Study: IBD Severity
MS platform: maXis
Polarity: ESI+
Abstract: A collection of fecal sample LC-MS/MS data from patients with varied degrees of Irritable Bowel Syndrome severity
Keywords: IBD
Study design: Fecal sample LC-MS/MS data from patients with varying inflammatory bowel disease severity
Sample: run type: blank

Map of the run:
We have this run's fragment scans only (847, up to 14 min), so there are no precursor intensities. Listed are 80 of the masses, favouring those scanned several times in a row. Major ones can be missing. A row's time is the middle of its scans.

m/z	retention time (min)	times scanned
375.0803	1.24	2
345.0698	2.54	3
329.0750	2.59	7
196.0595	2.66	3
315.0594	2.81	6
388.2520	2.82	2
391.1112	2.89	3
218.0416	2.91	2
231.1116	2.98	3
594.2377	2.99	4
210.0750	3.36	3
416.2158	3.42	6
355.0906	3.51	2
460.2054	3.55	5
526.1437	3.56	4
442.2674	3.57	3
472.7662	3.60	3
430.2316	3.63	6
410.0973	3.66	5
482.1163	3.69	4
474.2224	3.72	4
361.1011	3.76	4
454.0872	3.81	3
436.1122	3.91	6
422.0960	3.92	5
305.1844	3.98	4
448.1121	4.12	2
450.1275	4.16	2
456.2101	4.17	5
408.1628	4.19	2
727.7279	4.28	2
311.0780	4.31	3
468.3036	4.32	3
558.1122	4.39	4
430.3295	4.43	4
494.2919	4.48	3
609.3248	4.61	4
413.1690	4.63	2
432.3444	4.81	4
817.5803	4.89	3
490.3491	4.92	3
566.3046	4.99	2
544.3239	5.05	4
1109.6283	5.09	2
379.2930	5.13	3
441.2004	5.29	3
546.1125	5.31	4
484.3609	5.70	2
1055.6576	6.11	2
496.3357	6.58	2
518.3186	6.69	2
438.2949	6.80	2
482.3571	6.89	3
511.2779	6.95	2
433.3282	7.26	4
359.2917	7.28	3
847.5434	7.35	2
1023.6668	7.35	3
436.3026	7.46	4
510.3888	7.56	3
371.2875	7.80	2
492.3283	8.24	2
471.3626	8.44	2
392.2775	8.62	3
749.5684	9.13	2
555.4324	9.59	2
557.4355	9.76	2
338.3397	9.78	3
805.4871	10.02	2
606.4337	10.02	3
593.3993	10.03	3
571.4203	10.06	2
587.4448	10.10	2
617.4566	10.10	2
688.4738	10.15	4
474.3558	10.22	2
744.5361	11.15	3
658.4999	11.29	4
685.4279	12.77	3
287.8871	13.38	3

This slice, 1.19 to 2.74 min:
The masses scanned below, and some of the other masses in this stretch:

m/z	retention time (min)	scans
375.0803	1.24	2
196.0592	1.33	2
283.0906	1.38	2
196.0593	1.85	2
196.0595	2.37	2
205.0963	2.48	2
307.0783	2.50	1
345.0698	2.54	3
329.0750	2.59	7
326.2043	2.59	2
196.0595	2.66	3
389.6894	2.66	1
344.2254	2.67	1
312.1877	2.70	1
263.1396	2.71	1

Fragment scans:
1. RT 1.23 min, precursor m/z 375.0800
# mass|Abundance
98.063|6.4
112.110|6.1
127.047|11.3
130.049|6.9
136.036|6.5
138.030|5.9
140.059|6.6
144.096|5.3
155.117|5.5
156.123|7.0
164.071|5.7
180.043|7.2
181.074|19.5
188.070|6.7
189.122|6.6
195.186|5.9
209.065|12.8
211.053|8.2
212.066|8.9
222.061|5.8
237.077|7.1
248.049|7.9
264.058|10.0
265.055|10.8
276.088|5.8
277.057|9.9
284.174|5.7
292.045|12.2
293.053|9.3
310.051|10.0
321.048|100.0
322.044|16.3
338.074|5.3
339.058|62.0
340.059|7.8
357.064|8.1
Tentative composition C17H15N2O8+. Confidence 0.54.
Peak assignments:
130.049: C5H8NO3+
164.071: C9H10NO2+
181.074: C9H11NO3+•
188.070: C11H10NO2+
292.045: C13H10NO7+
293.053: C16H9N2O4+
321.048: C17H9N2O5+
322.044: C13H10N2O8+•
339.058: C17H11N2O6+

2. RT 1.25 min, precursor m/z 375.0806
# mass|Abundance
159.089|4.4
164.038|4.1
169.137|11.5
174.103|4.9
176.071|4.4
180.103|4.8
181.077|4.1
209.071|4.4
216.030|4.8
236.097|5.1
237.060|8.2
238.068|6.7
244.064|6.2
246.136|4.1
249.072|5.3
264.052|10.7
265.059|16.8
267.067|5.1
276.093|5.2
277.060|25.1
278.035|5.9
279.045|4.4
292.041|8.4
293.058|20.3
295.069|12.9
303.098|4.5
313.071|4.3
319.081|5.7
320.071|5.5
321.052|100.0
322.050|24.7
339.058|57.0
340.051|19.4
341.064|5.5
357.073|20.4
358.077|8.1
Losses from the precursor: H2O to 357.073, 2 H2O to 339.058, 3 H2O to 321.052. No formula scored well. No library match.

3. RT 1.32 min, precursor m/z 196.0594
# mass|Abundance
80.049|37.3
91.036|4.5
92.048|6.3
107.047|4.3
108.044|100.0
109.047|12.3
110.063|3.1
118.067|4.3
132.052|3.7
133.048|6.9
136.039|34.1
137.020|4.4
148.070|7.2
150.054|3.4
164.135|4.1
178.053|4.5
Likely N-Acetyl Mesalazine, CC(=O)Nc1ccc(O)c(C(=O)O)c1 or a close isomer (C9H9NO4, [M+H]+). Confidence 0.71. Likely class: Benzene and substituted derivatives.
Chance of each structure for C9H9NO4 [M+H]+:
41% N-Acetyl Mesalazine, CC(=O)Nc1ccc(O)c(C(=O)O)c1
59% not listed
Peak assignments:
80.049: C5H6N+
92.048: C6H6N+
108.044: C6H6NO+
136.039: C7H6NO2+

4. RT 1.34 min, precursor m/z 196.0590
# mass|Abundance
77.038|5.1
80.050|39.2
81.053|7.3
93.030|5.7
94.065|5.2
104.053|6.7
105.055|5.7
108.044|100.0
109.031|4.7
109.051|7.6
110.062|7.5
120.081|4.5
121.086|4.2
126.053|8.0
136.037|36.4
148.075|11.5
Likely N-Acetyl Mesalazine, CC(=O)Nc1ccc(O)c(C(=O)O)c1 or a close isomer (C9H9NO4, [M+H]+). Confidence 0.72. Likely class: Benzene and substituted derivatives.
Chance of each structure for C9H9NO4 [M+H]+:
43% N-Acetyl Mesalazine, CC(=O)Nc1ccc(O)c(C(=O)O)c1
57% not listed
Peak assignments:
77.038: C6H5+
80.050: C5H6N+
94.065: C6H8N+
108.044: C6H6NO+

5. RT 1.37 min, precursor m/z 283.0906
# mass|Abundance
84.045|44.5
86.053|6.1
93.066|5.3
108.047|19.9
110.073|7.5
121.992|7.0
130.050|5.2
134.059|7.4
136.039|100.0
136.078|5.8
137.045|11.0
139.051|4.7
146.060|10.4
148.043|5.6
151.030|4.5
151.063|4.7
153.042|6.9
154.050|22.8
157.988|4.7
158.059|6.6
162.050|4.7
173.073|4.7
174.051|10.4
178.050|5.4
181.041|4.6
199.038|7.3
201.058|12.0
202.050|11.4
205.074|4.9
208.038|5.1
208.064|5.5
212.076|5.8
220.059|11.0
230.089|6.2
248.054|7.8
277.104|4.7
C12H15N2O6+; most likely C12H14N2O6 as [M+H]+. No structure assigned. Confidence 0.99. Likely class: Carboxylic acids and derivatives.
Peak assignments:
84.045: C4H6NO+
93.066: C2H9N2O2+
130.050: C5H8NO3+
134.059: C8H8NO+
136.039: C7H6NO2+
139.051: C6H7N2O2+
146.060: C9H8NO+
154.050: C7H8NO3+
158.059: C10H8NO+
178.050: C9H8NO3+
202.050: C11H8NO3+
220.059: C11H10NO4+
248.054: C12H10NO5+

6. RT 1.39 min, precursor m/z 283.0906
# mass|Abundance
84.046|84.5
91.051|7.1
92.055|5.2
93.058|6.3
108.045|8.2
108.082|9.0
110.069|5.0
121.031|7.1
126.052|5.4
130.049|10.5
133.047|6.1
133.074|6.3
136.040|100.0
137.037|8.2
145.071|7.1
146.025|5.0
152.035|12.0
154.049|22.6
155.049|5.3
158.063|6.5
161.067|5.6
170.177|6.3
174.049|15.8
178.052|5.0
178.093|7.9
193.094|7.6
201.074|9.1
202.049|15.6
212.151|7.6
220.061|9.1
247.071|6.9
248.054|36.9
Tentatively NC(CCC(=O)Nc1ccc(O)c(C(=O)O)c1)C(=O)O (C12H14N2O6, [M+H]+). Confidence 0.52. Likely class: Carboxylic acids and derivatives.
Chance of each structure for C12H14N2O6 [M+H]+:
52% NC(CCC(=O)Nc1ccc(O)c(C(=O)O)c1)C(=O)O
4% Nc1ccc(O)c(C(=O)O)c1C(=O)CCC(N)C(=O)O
44% not listed
Peak assignments:
108.045: C6H6NO+
108.082: C7H10N+
130.049: C5H8NO3+
136.040: C7H6NO2+
154.049: C7H8NO3+
201.074: C9H13O5+
202.049: C11H8NO3+
247.071: C12H11N2O4+
248.054: C12H10NO5+

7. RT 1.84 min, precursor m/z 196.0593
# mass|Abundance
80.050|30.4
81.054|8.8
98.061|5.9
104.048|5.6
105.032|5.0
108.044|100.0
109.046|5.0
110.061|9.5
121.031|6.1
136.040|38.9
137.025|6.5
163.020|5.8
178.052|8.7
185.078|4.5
Likely N-Acetyl Mesalazine, CC(=O)Nc1ccc(O)c(C(=O)O)c1 (C9H9NO4, [M+H]+). Confidence 0.82. Likely class: Benzene and substituted derivatives. A better scan would help confirm this.
Chance of each structure for C9H9NO4 [M+H]+:
82% N-Acetyl Mesalazine, CC(=O)Nc1ccc(O)c(C(=O)O)c1
18% not listed
Peak assignments:
80.050: C5H6N+
104.048: C7H6N+
105.032: C7H5O+ benzoyl
108.044: C6H6NO+

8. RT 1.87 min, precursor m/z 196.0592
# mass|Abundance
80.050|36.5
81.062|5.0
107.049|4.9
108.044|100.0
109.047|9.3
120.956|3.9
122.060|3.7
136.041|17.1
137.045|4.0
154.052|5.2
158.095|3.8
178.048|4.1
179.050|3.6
Likely N-Acetyl Mesalazine, CC(=O)Nc1ccc(O)c(C(=O)O)c1 or a close isomer (C9H9NO4, [M+H]+). Confidence 0.71. Likely class: Benzene and substituted derivatives.
Chance of each structure for C9H9NO4 [M+H]+:
41% N-Acetyl Mesalazine, CC(=O)Nc1ccc(O)c(C(=O)O)c1
59% not listed
Peak assignments:
80.050: C5H6N+
107.049: C7H7O+
108.044: C6H6NO+
178.048: C9H8NO3+

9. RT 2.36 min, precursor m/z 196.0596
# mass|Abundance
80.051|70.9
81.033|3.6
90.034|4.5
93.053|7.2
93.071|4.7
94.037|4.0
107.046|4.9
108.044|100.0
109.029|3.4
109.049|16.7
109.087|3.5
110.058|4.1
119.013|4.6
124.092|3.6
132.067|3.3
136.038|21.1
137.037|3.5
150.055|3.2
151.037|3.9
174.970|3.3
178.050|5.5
Likely N-Acetyl Mesalazine, CC(=O)Nc1ccc(O)c(C(=O)O)c1 (C9H9NO4, [M+H]+). Confidence 0.82. Likely class: Benzene and substituted derivatives. A better scan would help confirm this.
Chance of each structure for C9H9NO4 [M+H]+:
82% N-Acetyl Mesalazine, CC(=O)Nc1ccc(O)c(C(=O)O)c1
18% not listed
Peak assignments:
90.034: C6H4N+
108.044: C6H6NO+
136.038: C7H6NO2+
178.050: C9H8NO3+

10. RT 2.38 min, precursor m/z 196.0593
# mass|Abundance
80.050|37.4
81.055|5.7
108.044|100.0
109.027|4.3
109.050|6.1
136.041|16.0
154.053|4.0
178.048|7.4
Likely N-Acetyl Mesalazine, CC(=O)Nc1ccc(O)c(C(=O)O)c1 or a close isomer (C9H9NO4, [M+H]+). Confidence 0.74. Likely class: Benzene and substituted derivatives.
Chance of each structure for C9H9NO4 [M+H]+:
44% N-Acetyl Mesalazine, CC(=O)Nc1ccc(O)c(C(=O)O)c1
56% not listed
Peak assignments:
80.050: C5H6N+
108.044: C6H6NO+
109.027: C6H5O2+
178.048: C9H8NO3+

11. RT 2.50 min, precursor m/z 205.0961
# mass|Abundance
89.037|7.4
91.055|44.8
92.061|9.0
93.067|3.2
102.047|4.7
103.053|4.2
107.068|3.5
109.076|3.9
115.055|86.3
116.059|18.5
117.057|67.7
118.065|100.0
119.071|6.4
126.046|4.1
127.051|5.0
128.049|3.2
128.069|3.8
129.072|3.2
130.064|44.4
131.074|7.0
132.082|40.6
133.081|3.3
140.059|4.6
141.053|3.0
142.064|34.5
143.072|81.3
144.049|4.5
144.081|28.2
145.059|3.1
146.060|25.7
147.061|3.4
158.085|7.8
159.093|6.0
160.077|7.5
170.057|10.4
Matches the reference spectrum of Tryptophan. Formula C11H12N2O2, ion [M+H]+, structure NC(Cc1c[nH]c2ccccc12)C(=O)O. A positional isomer or stereoisomer could give the same spectrum. Compound class: Organoheterocyclic compounds / Indoles and derivatives.
Peak assignments:
89.037: C7H5+
91.055: C7H7+
103.053: C8H7+
115.055: C9H7+
117.057: C8H7N+•
118.065: C8H8N+
128.049: C9H6N+
130.064: C9H8N+ indolylmethyl (quinolinium)
142.064: C10H8N+
143.072: C10H9N+•
144.081: C10H10N+
146.060: C9H8NO+

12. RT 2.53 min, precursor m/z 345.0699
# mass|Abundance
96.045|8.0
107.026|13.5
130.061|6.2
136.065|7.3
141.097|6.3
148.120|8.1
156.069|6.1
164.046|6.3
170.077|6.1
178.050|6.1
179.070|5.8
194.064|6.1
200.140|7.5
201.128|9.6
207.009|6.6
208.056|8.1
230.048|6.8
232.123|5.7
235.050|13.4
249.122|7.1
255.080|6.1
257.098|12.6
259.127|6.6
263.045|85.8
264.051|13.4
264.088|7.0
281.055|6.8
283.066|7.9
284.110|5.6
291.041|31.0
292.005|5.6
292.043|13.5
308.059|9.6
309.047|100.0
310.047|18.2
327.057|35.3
Tentative composition C16H13N2O7+. Confidence 0.69.
Peak assignments:
96.045: C5H6NO+
178.050: C9H8NO3+
281.055: C15H9N2O4+
309.047: C16H9N2O5+

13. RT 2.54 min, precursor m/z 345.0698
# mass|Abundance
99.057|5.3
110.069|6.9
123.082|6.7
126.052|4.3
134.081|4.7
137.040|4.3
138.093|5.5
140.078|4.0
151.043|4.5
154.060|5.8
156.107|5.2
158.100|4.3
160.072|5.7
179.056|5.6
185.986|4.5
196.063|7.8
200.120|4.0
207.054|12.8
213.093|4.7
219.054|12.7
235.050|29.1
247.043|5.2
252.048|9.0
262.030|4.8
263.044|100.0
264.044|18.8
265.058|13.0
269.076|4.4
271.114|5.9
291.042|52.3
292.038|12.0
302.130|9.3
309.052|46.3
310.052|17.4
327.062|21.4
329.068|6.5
Formula candidates: C11H18N2NaO7S+, score 0.41. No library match.

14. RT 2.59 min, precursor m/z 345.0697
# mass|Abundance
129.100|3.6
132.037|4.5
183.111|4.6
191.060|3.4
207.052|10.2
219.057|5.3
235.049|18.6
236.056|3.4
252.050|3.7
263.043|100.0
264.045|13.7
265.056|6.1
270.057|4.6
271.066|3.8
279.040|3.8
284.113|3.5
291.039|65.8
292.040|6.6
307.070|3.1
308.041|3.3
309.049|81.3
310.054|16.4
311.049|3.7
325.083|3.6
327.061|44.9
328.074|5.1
C16H13N2O7+; most likely C16H12N2O7 as [M+H]+. No structure assigned. Confidence 0.96.
Peak assignments:
207.052: C10H9NO4+•
309.049: C16H9N2O5+
327.061: C16H11N2O6+

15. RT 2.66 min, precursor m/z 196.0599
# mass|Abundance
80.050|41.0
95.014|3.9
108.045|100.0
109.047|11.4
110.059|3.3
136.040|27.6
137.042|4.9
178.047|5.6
Losses from the precursor: C2H4O2 to 136.040. Low-mass fragments fit 108.045 C6H6NO+. No formula scored well. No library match.

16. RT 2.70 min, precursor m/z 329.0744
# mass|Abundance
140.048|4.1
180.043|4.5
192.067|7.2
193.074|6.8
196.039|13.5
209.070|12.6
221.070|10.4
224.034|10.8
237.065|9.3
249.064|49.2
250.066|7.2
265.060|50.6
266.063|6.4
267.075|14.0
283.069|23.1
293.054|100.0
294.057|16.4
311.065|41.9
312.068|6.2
C16H13N2O6+; most likely C16H12N2O6 as [M+H]+. No structure assigned. Confidence 0.96.
Chance of each structure for C16H12N2O6 [M+H]+:
11% Actinocin, Cc1c2oc3c(C)ccc(C(=O)O)c3nc-2c(C(=O)O)c(N)c1=O
89% not listed
Peak assignments:
140.048: C10H6N+
193.074: C13H9N2+
209.070: C13H9N2O+
221.070: C14H9N2O+
237.065: C14H9N2O2+
249.064: C15H9N2O2+
265.060: C15H9N2O3+
267.075: C15H11N2O3+
283.069: C15H11N2O4+
293.054: C16H9N2O4+
311.065: C16H11N2O5+

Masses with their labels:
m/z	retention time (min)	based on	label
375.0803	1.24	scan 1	tentatively C17H15N2O8+
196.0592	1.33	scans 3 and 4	likely N-Acetyl Mesalazine or an isomer, C9H9NO4 [M+H]+
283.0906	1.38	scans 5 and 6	tentatively NC(CCC(=O)Nc1ccc(O)c(C(=O)O)c1)C(=O)O, C12H14N2O6 [M+H]+
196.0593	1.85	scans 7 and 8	likely N-Acetyl Mesalazine, C9H9NO4 [M+H]+
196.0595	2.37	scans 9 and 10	likely N-Acetyl Mesalazine, C9H9NO4 [M+H]+
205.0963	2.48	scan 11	putatively Tryptophan, C11H12N2O2 [M+H]+
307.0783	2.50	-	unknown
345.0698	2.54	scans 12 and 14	probably C16H12N2O7 [M+H]+
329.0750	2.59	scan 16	probably C16H12N2O6 [M+H]+
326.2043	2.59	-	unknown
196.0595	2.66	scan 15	unknown
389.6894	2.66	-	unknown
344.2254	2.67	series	probably a PEG-type polymer or detergent, in a series 44.026 Da apart in neutral mass
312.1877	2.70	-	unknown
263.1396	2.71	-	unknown